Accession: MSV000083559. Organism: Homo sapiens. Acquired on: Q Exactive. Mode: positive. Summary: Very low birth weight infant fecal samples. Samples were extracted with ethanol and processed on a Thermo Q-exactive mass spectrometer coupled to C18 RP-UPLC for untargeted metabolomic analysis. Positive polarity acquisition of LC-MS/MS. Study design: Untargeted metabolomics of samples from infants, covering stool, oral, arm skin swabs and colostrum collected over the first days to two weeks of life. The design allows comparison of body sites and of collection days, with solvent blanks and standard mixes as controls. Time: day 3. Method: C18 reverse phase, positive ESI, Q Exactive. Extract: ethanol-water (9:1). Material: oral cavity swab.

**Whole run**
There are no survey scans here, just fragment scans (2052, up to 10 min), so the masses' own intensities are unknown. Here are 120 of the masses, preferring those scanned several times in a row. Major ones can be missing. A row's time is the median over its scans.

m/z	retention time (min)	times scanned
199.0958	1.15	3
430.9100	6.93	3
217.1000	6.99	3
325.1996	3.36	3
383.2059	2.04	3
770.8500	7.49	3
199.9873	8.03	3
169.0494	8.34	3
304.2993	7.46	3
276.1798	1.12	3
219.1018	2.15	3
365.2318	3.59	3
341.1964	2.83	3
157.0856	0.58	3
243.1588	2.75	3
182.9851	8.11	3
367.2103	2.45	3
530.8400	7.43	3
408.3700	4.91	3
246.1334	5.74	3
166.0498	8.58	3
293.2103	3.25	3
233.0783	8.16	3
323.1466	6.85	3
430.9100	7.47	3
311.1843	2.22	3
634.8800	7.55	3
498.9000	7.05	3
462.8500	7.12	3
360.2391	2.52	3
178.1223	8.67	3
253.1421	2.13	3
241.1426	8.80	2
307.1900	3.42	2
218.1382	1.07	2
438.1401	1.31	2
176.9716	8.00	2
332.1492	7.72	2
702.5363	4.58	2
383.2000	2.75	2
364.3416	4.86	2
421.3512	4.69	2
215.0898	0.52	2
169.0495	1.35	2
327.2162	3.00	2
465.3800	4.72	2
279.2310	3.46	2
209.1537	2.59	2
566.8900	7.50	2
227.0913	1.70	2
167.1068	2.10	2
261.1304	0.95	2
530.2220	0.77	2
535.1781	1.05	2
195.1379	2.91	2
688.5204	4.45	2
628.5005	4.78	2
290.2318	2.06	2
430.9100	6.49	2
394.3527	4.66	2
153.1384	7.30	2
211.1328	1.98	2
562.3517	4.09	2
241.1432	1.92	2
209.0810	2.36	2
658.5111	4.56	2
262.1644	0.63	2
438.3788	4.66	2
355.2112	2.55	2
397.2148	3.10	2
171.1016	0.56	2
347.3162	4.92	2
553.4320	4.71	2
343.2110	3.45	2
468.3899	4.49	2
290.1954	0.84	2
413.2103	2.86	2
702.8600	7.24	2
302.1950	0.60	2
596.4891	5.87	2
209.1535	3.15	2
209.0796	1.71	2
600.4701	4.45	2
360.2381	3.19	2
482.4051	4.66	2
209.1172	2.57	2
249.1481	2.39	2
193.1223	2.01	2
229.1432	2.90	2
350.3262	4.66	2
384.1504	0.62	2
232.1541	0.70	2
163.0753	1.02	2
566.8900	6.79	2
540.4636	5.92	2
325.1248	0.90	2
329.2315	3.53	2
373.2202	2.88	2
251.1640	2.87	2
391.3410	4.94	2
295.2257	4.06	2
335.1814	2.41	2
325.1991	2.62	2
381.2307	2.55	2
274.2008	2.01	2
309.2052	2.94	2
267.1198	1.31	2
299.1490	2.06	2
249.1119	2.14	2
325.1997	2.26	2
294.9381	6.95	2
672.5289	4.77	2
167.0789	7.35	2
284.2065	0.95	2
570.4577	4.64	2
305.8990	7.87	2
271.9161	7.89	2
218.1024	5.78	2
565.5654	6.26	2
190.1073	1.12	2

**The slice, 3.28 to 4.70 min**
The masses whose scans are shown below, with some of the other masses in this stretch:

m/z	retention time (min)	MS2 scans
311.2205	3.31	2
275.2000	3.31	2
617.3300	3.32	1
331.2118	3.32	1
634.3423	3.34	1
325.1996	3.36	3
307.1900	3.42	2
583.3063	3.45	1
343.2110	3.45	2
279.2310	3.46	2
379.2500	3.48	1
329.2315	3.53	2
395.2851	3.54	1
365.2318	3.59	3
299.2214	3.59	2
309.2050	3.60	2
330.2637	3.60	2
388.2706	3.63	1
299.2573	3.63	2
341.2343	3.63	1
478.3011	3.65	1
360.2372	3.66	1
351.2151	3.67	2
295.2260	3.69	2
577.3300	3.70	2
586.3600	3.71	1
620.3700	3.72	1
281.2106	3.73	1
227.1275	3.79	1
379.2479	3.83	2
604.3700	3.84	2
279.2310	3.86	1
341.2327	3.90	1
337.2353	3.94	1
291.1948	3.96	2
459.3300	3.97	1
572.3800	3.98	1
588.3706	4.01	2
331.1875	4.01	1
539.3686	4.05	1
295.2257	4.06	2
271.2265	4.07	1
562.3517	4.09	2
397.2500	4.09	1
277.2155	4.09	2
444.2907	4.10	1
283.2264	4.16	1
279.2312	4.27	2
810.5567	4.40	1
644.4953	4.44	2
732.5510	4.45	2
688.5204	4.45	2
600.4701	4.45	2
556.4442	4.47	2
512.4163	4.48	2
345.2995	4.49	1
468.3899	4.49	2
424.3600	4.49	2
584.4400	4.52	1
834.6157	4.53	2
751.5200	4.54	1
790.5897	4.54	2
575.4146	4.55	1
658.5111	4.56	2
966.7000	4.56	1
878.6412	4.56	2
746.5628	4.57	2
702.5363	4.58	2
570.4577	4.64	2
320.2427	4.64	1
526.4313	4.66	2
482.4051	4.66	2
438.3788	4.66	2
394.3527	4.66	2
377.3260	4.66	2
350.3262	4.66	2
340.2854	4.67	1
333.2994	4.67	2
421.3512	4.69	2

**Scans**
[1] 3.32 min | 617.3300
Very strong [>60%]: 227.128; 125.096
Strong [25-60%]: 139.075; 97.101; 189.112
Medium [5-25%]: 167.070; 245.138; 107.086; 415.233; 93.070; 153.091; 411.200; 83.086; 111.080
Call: Low-mass fragments fit 107.086 C8H11+, 97.101 C7H13+, 93.070 C7H9+, 83.086 C6H11+. Candidate ion formulas, none certain: C34H49O10+, score 0.15. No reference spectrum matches.

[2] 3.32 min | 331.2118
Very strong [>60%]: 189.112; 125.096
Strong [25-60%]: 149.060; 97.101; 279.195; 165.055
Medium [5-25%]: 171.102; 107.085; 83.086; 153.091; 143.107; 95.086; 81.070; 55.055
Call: Likely formula C17H30O6 ([M+H]+, ion C17H31O6+). (p = 0.93).
Peaks:
- 55.055 C4H7+
- 81.070 C6H9+
- 83.086 C6H11+
- 95.086 C7H11+
- 97.101 C7H13+
- 107.085 C8H11+
- 143.107 C8H15O2+ (loss of C9H16O4)
- 149.060 C9H9O2+
- 153.091 C9H13O2+ (loss of C8H18O4)
- 165.055 C9H9O3+
- 171.102 C9H15O3+ (loss of C8H16O3)
- 189.112 C9H17O4+ (loss of C8H14O2)
Chance of each structure for C17H30O6 [M+H]+:
- O=C(O)CCCCCCCOC(=O)CCCCCCCC(=O)O (in silico) (10%)
- other (90%)

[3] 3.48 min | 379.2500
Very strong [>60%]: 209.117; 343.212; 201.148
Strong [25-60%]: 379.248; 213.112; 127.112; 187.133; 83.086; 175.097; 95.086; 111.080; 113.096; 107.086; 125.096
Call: Tentative composition C22H35O5+. (p = 0.79).
Peaks:
- 83.086 C6H11+
- 95.086 C7H11+
- 107.086 C8H11+
- 111.080 C7H11O+
- 113.096 C7H13O+
- 127.112 C8H15O+
- 175.097 C8H15O4+
- 187.133 C10H19O3+ (loss of C12H16O2)
- 201.148 C11H21O3+ (loss of C11H14O2)
- 209.117 C12H17O3+ (loss of C10H18O2)
- 213.112 C11H17O4+ (loss of C11H18O)
- 379.248 precursor

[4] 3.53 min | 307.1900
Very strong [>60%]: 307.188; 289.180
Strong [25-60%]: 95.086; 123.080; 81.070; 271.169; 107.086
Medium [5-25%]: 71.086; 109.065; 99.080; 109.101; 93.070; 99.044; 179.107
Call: Composition C18H27O4+; not identified further. This scan alone may not settle the call. (p = 0.96).
Peaks:
- 71.086 C5H11+
- 81.070 C6H9+
- 93.070 C7H9+
- 95.086 C7H11+
- 99.044 C5H7O2+
- 99.080 C6H11O+
- 107.086 C8H11+
- 109.065 C7H9O+ (loss of C11H18O3)
- 109.101 C8H13+ (loss of C10H14O4)
- 179.107 C11H15O2+ (loss of C7H12O2)
- 271.169 C18H23O2+ (loss of 2 H2O)
- 289.180 C18H25O3+ (loss of H2O)
- 307.188 precursor

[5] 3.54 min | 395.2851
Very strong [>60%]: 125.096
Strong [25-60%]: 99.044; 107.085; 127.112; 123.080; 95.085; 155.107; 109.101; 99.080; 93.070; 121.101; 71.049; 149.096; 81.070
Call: Low-mass fragments fit 109.101 C8H13+, 107.085 C8H11+, 95.085 C7H11+, 93.070 C7H9+, 81.070 C6H9+. No formula scored well. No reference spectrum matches.

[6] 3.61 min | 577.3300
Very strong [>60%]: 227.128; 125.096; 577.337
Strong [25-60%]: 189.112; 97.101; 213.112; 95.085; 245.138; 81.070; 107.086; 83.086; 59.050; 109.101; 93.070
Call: Tentative composition C30H50NaO9+. Another ion of the same compound would help confirm this. (p = 0.69).
Peaks:
- 59.050 C3H7O+
- 81.070 C6H9+
- 83.086 C6H11+
- 93.070 C7H9+
- 95.085 C7H11+
- 97.101 C7H13+
- 107.086 C8H11+
- 109.101 C8H13+
- 189.112 C9H17O4+
- 213.112 C11H17O4+
- 227.128 C12H19O4+
- 577.337 precursor

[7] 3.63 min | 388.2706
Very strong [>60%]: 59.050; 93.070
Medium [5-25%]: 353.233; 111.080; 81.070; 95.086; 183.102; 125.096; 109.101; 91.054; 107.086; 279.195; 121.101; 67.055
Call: Likely formula C20H34O6 ([M+NH4]+, ion C20H38NO6+). (p = 0.86).
Peaks:
- 59.050 C3H7O+
- 67.055 C5H7+
- 81.070 C6H9+
- 91.054 C7H7+
- 93.070 C7H9+
- 95.086 C7H11+
- 107.086 C8H11+
- 109.101 C8H13+
- 111.080 C7H11O+
- 183.102 C10H15O3+
- 279.195 C17H27O3+
- 353.233 C20H33O5+ (loss of H2O + NH3)

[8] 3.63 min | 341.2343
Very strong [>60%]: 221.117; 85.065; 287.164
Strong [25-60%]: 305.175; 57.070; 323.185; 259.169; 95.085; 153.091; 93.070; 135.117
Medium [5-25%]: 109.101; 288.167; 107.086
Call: Composition C19H33O5+; not identified further. This scan alone may not settle the call. (p = 0.93).
Peaks:
- 57.070 C4H9+
- 85.065 C5H9O+
- 93.070 C7H9+
- 95.085 C7H11+
- 107.086 C8H11+
- 109.101 C8H13+
- 135.117 C10H15+
- 153.091 C9H13O2+ (loss of C10H20O3)
- 259.169 C17H23O2+

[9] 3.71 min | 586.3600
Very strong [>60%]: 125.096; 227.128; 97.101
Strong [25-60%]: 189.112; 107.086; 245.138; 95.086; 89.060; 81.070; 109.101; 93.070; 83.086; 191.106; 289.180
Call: Composition C30H52NO10+; not identified further. Another ion of the same compound would help confirm this. (p = 0.94).
Peaks:
- 81.070 C6H9+
- 83.086 C6H11+
- 89.060 C4H9O2+
- 93.070 C7H9+
- 95.086 C7H11+
- 97.101 C7H13+
- 107.086 C8H11+
- 109.101 C8H13+
- 189.112 C9H17O4+
- 191.106 C12H15O2+
- 227.128 C12H19O4+
- 245.138 C12H21O5+
- 289.180 C18H25O3+

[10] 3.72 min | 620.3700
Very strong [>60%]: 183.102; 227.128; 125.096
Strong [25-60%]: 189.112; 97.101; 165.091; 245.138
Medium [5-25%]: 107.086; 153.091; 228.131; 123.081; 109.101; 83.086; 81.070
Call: Tentative composition C30H54NO12+. This scan alone may not settle the call. (p = 0.52).
Peaks:
- 81.070 C6H9+
- 83.086 C6H11+
- 97.101 C7H13+
- 107.086 C8H11+
- 109.101 C8H13+
- 153.091 C9H13O2+
- 165.091 C10H13O2+
- 183.102 C10H15O3+
- 189.112 C9H17O4+
- 227.128 C12H19O4+
- 245.138 C12H21O5+

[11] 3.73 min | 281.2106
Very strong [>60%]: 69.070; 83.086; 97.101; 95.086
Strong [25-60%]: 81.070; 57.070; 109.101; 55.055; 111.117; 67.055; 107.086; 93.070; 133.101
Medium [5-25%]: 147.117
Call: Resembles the [M+H-H2O]+ spectrum of MG 16:1 (m/z 311.2581); the precursor differs by -C2H6. That gives C17H29O3+. Treat the relationship as a lead only.
Peaks:
- 55.055 C4H7+
- 57.070 C4H9+
- 67.055 C5H7+
- 69.070 C5H9+
- 81.070 C6H9+
- 83.086 C6H11+ (loss of C11H18O3)
- 93.070 C7H9+ (loss of C10H20O3)
- 95.086 C7H11+ (loss of C10H18O3)
- 97.101 C7H13+ (loss of C10H16O3)
- 107.086 C8H11+ (loss of C9H18O3)
- 109.101 C8H13+ (loss of C9H16O3)
- 111.117 C8H15+ (loss of C9H14O3)
- 147.117 C11H15+ (loss of C6H14O3)

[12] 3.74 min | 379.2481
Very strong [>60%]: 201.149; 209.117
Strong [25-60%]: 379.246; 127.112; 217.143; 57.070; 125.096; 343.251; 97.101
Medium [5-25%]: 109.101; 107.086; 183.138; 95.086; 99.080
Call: Likely formula C22H34O5 ([M+H]+, ion C22H35O5+). (p = 0.84).
Peaks:
- 57.070 C4H9+
- 95.086 C7H11+
- 97.101 C7H13+
- 99.080 C6H11O+
- 107.086 C8H11+
- 109.101 C8H13+
- 127.112 C8H15O+
- 183.138 C11H19O2+ (loss of C11H16O3)
- 201.149 C11H21O3+ (loss of C11H14O2)
- 209.117 C12H17O3+ (loss of C10H18O2)
- 217.143 C11H21O4+ (loss of C11H14O)
- 379.246 precursor

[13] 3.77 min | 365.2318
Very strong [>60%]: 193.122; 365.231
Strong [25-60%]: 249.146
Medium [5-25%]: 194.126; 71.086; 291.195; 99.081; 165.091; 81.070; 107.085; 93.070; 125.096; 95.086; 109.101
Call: Tentative composition C21H33O5+. This scan alone may not settle the call. (p = 0.86).
Peaks:
- 71.086 C5H11+
- 81.070 C6H9+
- 93.070 C7H9+
- 95.086 C7H11+
- 99.081 C6H11O+
- 107.085 C8H11+
- 109.101 C8H13+
- 165.091 C10H13O2+
- 193.122 C12H17O2+ (loss of C9H16O3)
- 249.146 C15H21O3+ (loss of C6H12O2)
- 291.195 C18H27O3+ (loss of C3H6O2)
- 365.231 precursor

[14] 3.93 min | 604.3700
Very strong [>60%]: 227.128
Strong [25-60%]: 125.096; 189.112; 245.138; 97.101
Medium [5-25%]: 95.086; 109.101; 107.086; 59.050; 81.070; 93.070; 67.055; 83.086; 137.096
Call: Tentative composition C30H54NO11+.
Peaks:
- 59.050 C3H7O+
- 67.055 C5H7+
- 81.070 C6H9+
- 83.086 C6H11+
- 93.070 C7H9+
- 95.086 C7H11+
- 97.101 C7H13+
- 107.086 C8H11+
- 109.101 C8H13+
- 137.096 C9H13O+
- 189.112 C9H17O4+
- 227.128 C12H19O4+
- 245.138 C12H21O5+

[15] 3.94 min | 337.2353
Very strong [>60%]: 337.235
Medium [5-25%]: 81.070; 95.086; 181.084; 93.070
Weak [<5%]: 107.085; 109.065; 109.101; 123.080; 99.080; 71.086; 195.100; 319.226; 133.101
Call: Likely formula C20H32O4 ([M+H]+, ion C20H33O4+). This scan alone may not settle the call. (p = 0.79).
Peaks:
- 71.086 C5H11+
- 81.070 C6H9+
- 93.070 C7H9+
- 95.086 C7H11+
- 99.080 C6H11O+
- 107.085 C8H11+
- 109.065 C7H9O+
- 109.101 C8H13+
- 319.226 C20H31O3+ (loss of H2O)
- 337.235 precursor

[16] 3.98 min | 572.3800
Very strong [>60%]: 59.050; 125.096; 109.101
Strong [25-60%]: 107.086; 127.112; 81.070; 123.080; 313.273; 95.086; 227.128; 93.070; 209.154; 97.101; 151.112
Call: Tentative composition C30H54NO9+. Another ion of the same compound would help confirm this. (p = 0.71).
Peaks:
- 59.050 C3H7O+
- 81.070 C6H9+
- 93.070 C7H9+
- 95.086 C7H11+
- 97.101 C7H13+
- 107.086 C8H11+
- 109.101 C8H13+
- 127.112 C8H15O+
- 151.112 C10H15O+
- 209.154 C13H21O2+
- 227.128 C12H19O4+
- 313.273 C19H37O3+

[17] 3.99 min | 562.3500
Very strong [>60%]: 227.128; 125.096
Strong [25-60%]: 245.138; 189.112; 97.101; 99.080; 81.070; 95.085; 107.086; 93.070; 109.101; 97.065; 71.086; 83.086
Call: Composition C28H53NO8P+; not identified further. Another ion of the same compound would help confirm this. (p = 0.96).
Peaks:
- 71.086 C5H11+
- 81.070 C6H9+
- 83.086 C6H11+
- 93.070 C7H9+
- 95.085 C7H11+
- 97.065 C6H9O+
- 97.101 C7H13+
- 99.080 C6H11O+
- 107.086 C8H11+
- 109.101 C8H13+
- 189.112 C9H17O4+
- 227.128 C12H19O4+
- 245.138 C12H21O5+

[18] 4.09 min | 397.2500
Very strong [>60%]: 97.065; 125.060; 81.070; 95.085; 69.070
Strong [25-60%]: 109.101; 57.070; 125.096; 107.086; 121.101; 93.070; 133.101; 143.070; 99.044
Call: Low-mass fragments fit 109.101 C8H13+, 107.086 C8H11+, 95.085 C7H11+, 93.070 C7H9+, 81.070 C6H9+, 69.070 C5H9+, 57.070 C4H9+. Candidate ion formulas, none certain: C22H38O4P+, score 0.37; C24H33N2O3+, score 0.09. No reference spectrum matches.

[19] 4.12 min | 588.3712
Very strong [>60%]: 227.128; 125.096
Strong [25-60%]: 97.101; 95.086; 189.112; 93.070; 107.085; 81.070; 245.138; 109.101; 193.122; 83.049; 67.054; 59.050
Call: Likely formula C30H50O10 ([M+NH4]+, ion C30H54NO10+). (p = 0.85).
Peaks:
- 59.050 C3H7O+
- 67.054 C5H7+
- 81.070 C6H9+
- 83.049 C5H7O+
- 93.070 C7H9+
- 95.086 C7H11+
- 97.101 C7H13+
- 107.085 C8H11+
- 109.101 C8H13+
- 189.112 C9H17O4+
- 193.122 C12H17O2+
- 227.128 C12H19O4+
- 245.138 C12H21O5+

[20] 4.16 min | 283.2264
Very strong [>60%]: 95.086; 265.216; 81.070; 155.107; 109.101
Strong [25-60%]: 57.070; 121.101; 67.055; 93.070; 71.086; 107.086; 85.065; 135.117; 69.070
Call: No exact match. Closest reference: FA 16:1 ([M+H-H2O]+ 237.2213), shifted by +46.0055 (+CH2O2). That gives C17H31O3+. The scaffold is a hypothesis.
Peaks:
- 57.070 C4H9+
- 67.055 C5H7+
- 69.070 C5H9+
- 71.086 C5H11+
- 81.070 C6H9+
- 85.065 C5H9O+ (loss of C12H22O2)
- 93.070 C7H9+ (loss of C10H22O3)
- 95.086 C7H11+ (loss of C10H20O3)
- 107.086 C8H11+ (loss of C9H20O3)
- 109.101 C8H13+ (loss of C9H18O3)
- 135.117 C10H15+ (loss of C7H16O3)
- 155.107 C9H15O2+ (loss of C8H16O)
- 265.216 C17H29O2+ (loss of H2O)

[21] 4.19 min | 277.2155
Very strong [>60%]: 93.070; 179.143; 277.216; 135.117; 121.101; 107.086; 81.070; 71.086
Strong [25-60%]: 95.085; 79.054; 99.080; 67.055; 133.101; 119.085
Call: Tentative composition C16H30NaO2+. Another ion of the same compound would help confirm this. (p = 0.83).
Peaks:
- 67.055 C5H7+
- 71.086 C5H11+
- 79.054 C6H7+
- 81.070 C6H9+ (loss of C10H21NaO2)
- 93.070 C7H9+
- 95.085 C7H11+ (loss of C9H19NaO2)
- 99.080 C6H11O+ (loss of C10H19NaO)
- 107.086 C8H11+
- 119.085 C9H11+
- 135.117 C10H15+
- 179.143 C12H19O+
- 277.216 precursor

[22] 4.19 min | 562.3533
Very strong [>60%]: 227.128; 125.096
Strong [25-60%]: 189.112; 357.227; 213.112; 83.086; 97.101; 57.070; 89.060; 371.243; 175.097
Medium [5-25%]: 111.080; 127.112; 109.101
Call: Tentative composition C28H52NO10+.
Peaks:
- 57.070 C4H9+
- 83.086 C6H11+
- 89.060 C4H9O2+
- 97.101 C7H13+
- 109.101 C8H13+
- 111.080 C7H11O+
- 127.112 C8H15O+
- 175.097 C8H15O4+
- 189.112 C9H17O4+
- 213.112 C11H17O4+
- 227.128 C12H19O4+
- 357.227 C19H33O6+
- 371.243 C20H35O6+ (loss of C8H17NO4)

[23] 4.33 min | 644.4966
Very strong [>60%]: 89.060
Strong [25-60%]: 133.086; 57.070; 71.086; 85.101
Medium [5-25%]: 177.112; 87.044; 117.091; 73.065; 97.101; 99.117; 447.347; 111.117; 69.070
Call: Tentatively CCCCCCCCCCCCOCCOCCOCCOCCOCCOCCOCCOCCOCCOCCO or a related isomer (C32H66O11, [M+NH4]+). (p = 0.54). Class: Organooxygen compounds.
Peaks:
- 57.070 C4H9+
- 69.070 C5H9+
- 71.086 C5H11+
- 73.065 C4H9O+
- 85.101 C6H13+
- 87.044 C4H7O2+
- 89.060 C4H9O2+
- 97.101 C7H13+
- 99.117 C7H15+
- 111.117 C8H15+
- 117.091 C6H13O2+
- 177.112 C8H17O4+

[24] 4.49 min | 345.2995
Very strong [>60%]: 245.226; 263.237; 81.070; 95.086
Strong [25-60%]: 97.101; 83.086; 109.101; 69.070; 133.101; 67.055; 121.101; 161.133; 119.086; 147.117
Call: Likely formula C20H40O4 ([M+H]+, ion C20H41O4+). (p = 0.99). Class: Fatty Acyls.
Peaks:
- 67.055 C5H7+
- 69.070 C5H9+
- 81.070 C6H9+
- 83.086 C6H11+
- 95.086 C7H11+
- 97.101 C7H13+
- 109.101 C8H13+
- 119.086 C9H11+
- 147.117 C11H15+
- 161.133 C12H17+
- 245.226 C18H29+
- 263.237 C18H31O+
Chance of each structure for C20H40O4 [M+H]+:
- ethyl 10,18-dihydroxyoctadecanoate, CCOC(=O)CCCCCCCCC(O)CCCCCCCCO (9%)
- ethyl 9,18-dihydroxyoctadecanoate, CCOC(=O)CCCCCCCC(O)CCCCCCCCCO (7%)
- other (84%)

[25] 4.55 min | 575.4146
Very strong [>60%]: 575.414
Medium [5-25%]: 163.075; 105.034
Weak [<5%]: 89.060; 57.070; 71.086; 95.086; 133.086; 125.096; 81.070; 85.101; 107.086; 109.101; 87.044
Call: Likely formula C29H60O9 ([M+Na]+, ion C29H60NaO9+). Another ion of the same compound would help confirm this. (p = 0.77).
Peaks:
- 57.070 C4H9+
- 71.086 C5H11+
- 81.070 C6H9+
- 85.101 C6H13+
- 87.044 C4H7O2+
- 89.060 C4H9O2+
- 95.086 C7H11+
- 105.034 C7H5O+
- 107.086 C8H11+
- 109.101 C8H13+
- 163.075 C10H11O2+
- 575.414 precursor

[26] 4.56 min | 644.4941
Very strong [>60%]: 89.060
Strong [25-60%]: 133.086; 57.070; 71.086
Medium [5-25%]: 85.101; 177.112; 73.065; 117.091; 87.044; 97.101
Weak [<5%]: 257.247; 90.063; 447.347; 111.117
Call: Tentatively CCCCCCCCCCCCOCCOCCOCCOCCOCCOCCOCCOCCOCCOCCO or a related isomer (C32H66O11, [M+NH4]+). (p = 0.54). Class: Organooxygen compounds.
Peaks:
- 57.070 C4H9+
- 71.086 C5H11+
- 73.065 C4H9O+
- 85.101 C6H13+
- 87.044 C4H7O2+
- 89.060 C4H9O2+
- 97.101 C7H13+
- 117.091 C6H13O2+
- 177.112 C8H17O4+
- 257.247 C16H33O2+

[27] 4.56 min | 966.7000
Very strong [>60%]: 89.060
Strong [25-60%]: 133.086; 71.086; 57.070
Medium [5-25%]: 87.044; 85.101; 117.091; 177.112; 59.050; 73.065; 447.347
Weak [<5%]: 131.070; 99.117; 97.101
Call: Likely formula C47H96O18 ([M+NH4]+, ion C47H100NO18+). This scan alone may not settle the call. (p = 0.87).
Peaks:
- 57.070 C4H9+
- 59.050 C3H7O+
- 71.086 C5H11+
- 73.065 C4H9O+
- 85.101 C6H13+
- 87.044 C4H7O2+
- 89.060 C4H9O2+
- 117.091 C6H13O2+
- 131.070 C6H11O3+
- 177.112 C8H17O4+
- 447.347 C28H47O4+
Chance of each structure for C47H96O18 [M+NH4]+:
- CCCCCCCCCCCCCOCCOCCOCCOCCOCCOCCOCCOCCOCCOCCOCCOCCOCCOCCOCCOCCOCCO (24%)
- CC(C)CCCCCCCCCCOCCOCCOCCOCCOCCOCCOCCOCCOCCOCCOCCOCCOCCOCCOCCOCCOCCO (9%)
- other (67%)

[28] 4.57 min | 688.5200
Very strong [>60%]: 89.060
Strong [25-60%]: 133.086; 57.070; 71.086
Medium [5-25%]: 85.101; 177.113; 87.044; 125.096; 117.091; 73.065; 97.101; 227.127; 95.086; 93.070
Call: Tentatively CCCCCCCCCCCCOCCOCCOCCOCCOCCOCCOCCOCCOCCOCCOCCO or a related isomer (C34H70O12, [M+NH4]+). (p = 0.54). Class: Organooxygen compounds.
Peaks:
- 57.070 C4H9+
- 71.086 C5H11+
- 73.065 C4H9O+
- 85.101 C6H13+
- 87.044 C4H7O2+
- 89.060 C4H9O2+
- 93.070 C7H9+
- 95.086 C7H11+
- 97.101 C7H13+
- 117.091 C6H13O2+
- 177.113 C8H17O4+
- 227.127 C12H19O4+

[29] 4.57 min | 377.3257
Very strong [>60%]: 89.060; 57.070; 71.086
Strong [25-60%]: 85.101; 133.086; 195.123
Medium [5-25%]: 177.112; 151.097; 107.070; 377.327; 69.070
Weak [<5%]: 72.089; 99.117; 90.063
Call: Tentatively 2-[2-[2-(2-tridecoxyethoxy)ethoxy]ethoxy]ethanol, CCCCCCCCCCCCCOCCOCCOCCOCCO or a related isomer (C21H44O5, [M+H]+). (p = 0.58). Class: Organooxygen compounds.
Peaks:
- 57.070 C4H9+
- 69.070 C5H9+
- 71.086 C5H11+
- 85.101 C6H13+
- 99.117 C7H15+
- 107.070 C4H11O3+
- 151.097 C6H15O4+
- 195.123 C8H19O5+ (loss of C13H26)
- 377.327 precursor

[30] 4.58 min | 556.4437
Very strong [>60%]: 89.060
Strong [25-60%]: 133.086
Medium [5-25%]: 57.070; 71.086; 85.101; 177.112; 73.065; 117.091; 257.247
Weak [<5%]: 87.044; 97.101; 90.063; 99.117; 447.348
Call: Likely Octaethylene glycol monododecyl ether, CCCCCCCCCCCCOCCOCCOCCOCCOCCOCCOCCOCCO or a close isomer (C28H58O9, [M+NH4]+). (p = 0.74). Class: Organooxygen compounds.
Peaks:
- 57.070 C4H9+
- 71.086 C5H11+
- 73.065 C4H9O+
- 85.101 C6H13+
- 87.044 C4H7O2+
- 89.060 C4H9O2+
- 97.101 C7H13+
- 117.091 C6H13O2+
- 177.112 C8H17O4+
- 257.247 C16H33O2+

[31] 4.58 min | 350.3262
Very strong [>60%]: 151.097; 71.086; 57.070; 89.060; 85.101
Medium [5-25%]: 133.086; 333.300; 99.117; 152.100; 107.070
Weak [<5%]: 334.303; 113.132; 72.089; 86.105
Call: Tentatively 2-[2-(2-tridecoxyethoxy)ethoxy]ethanol, CCCCCCCCCCCCCOCCOCCOCCO or a related isomer (C19H40O4, [M+NH4]+). (p = 0.59). Class: Organooxygen compounds.
Peaks:
- 57.070 C4H9+
- 71.086 C5H11+
- 85.101 C6H13+
- 99.117 C7H15+
- 107.070 C4H11O3+
- 113.132 C8H17+
- 151.097 C6H15O4+ (loss of C13H29N)
- 333.300 C19H41O4+ (loss of NH3)

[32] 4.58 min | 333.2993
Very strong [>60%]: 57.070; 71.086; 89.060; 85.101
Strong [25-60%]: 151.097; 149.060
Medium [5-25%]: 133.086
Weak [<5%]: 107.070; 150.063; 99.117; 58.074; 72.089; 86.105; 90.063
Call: Comes out with scan 31, and together they fit one molecule, C19H40O4, as [M+NH4]+ there and [M+H]+ here. Tentatively 2-[2-(2-tridecoxyethoxy)ethoxy]ethanol, CCCCCCCCCCCCCOCCOCCOCCO or a related isomer (C19H40O4, [M+H]+). (p = 0.65). Class: Organooxygen compounds.
Peaks:
- 57.070 C4H9+
- 71.086 C5H11+
- 85.101 C6H13+
- 99.117 C7H15+
- 107.070 C4H11O3+
- 151.097 C6H15O4+ (loss of C13H26)

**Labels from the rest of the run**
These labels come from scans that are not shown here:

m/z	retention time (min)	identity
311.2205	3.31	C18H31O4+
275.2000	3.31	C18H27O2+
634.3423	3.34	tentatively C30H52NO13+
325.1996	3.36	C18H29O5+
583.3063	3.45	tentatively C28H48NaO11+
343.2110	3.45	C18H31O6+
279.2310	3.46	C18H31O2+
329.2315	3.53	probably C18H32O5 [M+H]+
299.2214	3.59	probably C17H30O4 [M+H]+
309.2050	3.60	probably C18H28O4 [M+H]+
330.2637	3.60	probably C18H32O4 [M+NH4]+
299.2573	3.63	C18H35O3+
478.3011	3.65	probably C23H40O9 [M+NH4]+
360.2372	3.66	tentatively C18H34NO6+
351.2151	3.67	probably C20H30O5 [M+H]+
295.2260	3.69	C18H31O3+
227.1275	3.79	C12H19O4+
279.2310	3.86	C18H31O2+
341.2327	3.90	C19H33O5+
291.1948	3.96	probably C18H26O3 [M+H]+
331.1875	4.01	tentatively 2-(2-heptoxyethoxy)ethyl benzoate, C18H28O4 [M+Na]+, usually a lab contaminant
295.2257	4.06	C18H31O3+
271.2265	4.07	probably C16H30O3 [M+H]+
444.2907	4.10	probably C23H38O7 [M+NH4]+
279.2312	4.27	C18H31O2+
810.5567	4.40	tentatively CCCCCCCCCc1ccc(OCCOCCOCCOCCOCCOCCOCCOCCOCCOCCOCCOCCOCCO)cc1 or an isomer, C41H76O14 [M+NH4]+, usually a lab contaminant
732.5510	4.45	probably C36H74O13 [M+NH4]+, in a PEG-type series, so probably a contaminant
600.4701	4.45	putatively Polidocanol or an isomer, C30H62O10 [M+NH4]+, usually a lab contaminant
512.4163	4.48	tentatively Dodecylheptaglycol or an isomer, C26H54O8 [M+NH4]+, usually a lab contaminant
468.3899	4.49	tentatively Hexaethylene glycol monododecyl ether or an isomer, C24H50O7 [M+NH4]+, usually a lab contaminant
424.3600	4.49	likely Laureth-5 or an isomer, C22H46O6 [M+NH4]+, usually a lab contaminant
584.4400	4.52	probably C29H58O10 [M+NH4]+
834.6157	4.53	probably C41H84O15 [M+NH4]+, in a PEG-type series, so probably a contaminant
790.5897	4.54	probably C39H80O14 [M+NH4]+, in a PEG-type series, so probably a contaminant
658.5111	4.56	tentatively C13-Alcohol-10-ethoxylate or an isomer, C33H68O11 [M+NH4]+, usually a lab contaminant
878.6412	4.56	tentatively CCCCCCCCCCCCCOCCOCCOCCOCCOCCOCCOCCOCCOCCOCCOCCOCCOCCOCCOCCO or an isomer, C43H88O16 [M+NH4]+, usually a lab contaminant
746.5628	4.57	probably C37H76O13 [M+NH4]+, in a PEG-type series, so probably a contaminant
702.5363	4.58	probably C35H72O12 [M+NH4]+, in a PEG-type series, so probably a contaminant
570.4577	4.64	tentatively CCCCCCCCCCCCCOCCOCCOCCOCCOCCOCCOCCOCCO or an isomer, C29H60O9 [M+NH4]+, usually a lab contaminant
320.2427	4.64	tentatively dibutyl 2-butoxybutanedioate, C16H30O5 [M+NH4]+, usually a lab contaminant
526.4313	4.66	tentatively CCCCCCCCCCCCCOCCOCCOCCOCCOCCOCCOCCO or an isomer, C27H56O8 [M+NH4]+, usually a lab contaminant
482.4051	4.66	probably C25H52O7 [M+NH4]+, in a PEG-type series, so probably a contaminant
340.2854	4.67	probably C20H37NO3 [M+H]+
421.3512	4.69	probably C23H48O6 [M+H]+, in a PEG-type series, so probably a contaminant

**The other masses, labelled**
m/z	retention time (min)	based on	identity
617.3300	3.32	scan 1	unassigned
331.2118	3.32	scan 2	probably C17H30O6 [M+H]+
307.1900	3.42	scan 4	probably C18H27O4+
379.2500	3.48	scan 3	tentatively C22H35O5+
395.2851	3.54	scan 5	unassigned
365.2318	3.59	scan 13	tentatively C21H33O5+
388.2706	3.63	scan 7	probably C20H34O6 [M+NH4]+
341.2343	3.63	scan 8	probably C19H33O5+
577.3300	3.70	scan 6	tentatively C30H50NaO9+
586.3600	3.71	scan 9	probably C30H52NO10+
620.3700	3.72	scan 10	tentatively C30H54NO12+
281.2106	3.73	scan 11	C17H29O3+
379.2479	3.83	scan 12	probably C22H34O5 [M+H]+
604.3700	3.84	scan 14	tentatively C30H54NO11+
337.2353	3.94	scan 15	probably C20H32O4 [M+H]+
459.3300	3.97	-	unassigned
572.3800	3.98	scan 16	tentatively C30H54NO9+
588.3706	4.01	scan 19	probably C30H50O10 [M+NH4]+
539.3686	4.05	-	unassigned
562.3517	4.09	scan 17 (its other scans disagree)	probably C28H53NO8P+
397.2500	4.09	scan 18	unassigned
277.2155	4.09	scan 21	tentatively C16H30NaO2+
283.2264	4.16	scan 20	C17H31O3+
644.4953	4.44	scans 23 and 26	tentatively CCCCCCCCCCCCOCCOCCOCCOCCOCCOCCOCCOCCOCCOCCO or an isomer, C32H66O11 [M+NH4]+, usually a lab contaminant
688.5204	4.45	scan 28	tentatively CCCCCCCCCCCCOCCOCCOCCOCCOCCOCCOCCOCCOCCOCCOCCO or an isomer, C34H70O12 [M+NH4]+, usually a lab contaminant
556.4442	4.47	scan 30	likely Octaethylene glycol monododecyl ether or an isomer, C28H58O9 [M+NH4]+, usually a lab contaminant
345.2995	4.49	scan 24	probably C20H40O4 [M+H]+
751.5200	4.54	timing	probably [M+Na]+ of the molecule that gives 746.5628 (C37H76O13), in a PEG-type series, so probably a contaminant
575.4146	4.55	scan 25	probably C29H60O9 [M+Na]+
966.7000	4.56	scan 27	probably C47H96O18 [M+NH4]+, in a PEG-type series, so probably a contaminant
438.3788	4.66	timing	probably [M+NH4]+ of the molecule that gives 421.3512 (C23H48O6), in a PEG-type series, so probably a contaminant
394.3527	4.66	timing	probably [M+NH4]+ of the molecule that gives 377.3260 (C21H44O5), usually a lab contaminant
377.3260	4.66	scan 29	tentatively 2-[2-[2-(2-tridecoxyethoxy)ethoxy]ethoxy]ethanol or an isomer, C21H44O5 [M+H]+, usually a lab contaminant
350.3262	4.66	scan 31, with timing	probably [M+NH4]+ of the molecule that gives 333.2994 (tentatively 2-[2-(2-tridecoxyethoxy)ethoxy]ethanol or an isomer), usually a lab contaminant
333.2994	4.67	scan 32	tentatively 2-[2-(2-tridecoxyethoxy)ethoxy]ethanol or an isomer, C19H40O4 [M+H]+, usually a lab contaminant

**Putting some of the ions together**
- At 4.57 min, 2 masses probably come from one molecule, C37H76O13, in a PEG-type series, so probably a contaminant: 746.5628 [M+NH4]+ and 751.5200 [M+Na]+.
- At 4.66 min, 2 masses probably come from one molecule, tentatively 2-[2-[2-(2-tridecoxyethoxy)ethoxy]ethoxy]ethanol or an isomer (C21H44O5), usually a lab contaminant: 377.3260 [M+H]+ and 394.3527 [M+NH4]+.
- At 4.67 min, 2 masses probably come from one molecule, tentatively 2-[2-(2-tridecoxyethoxy)ethoxy]ethanol or an isomer (C19H40O4), usually a lab contaminant: 333.2994 [M+H]+ and 350.3262 [M+NH4]+.
- At 4.69 min, 2 masses probably come from one molecule, C23H48O6, in a PEG-type series, so probably a contaminant: 421.3512 [M+H]+ and 438.3788 [M+NH4]+.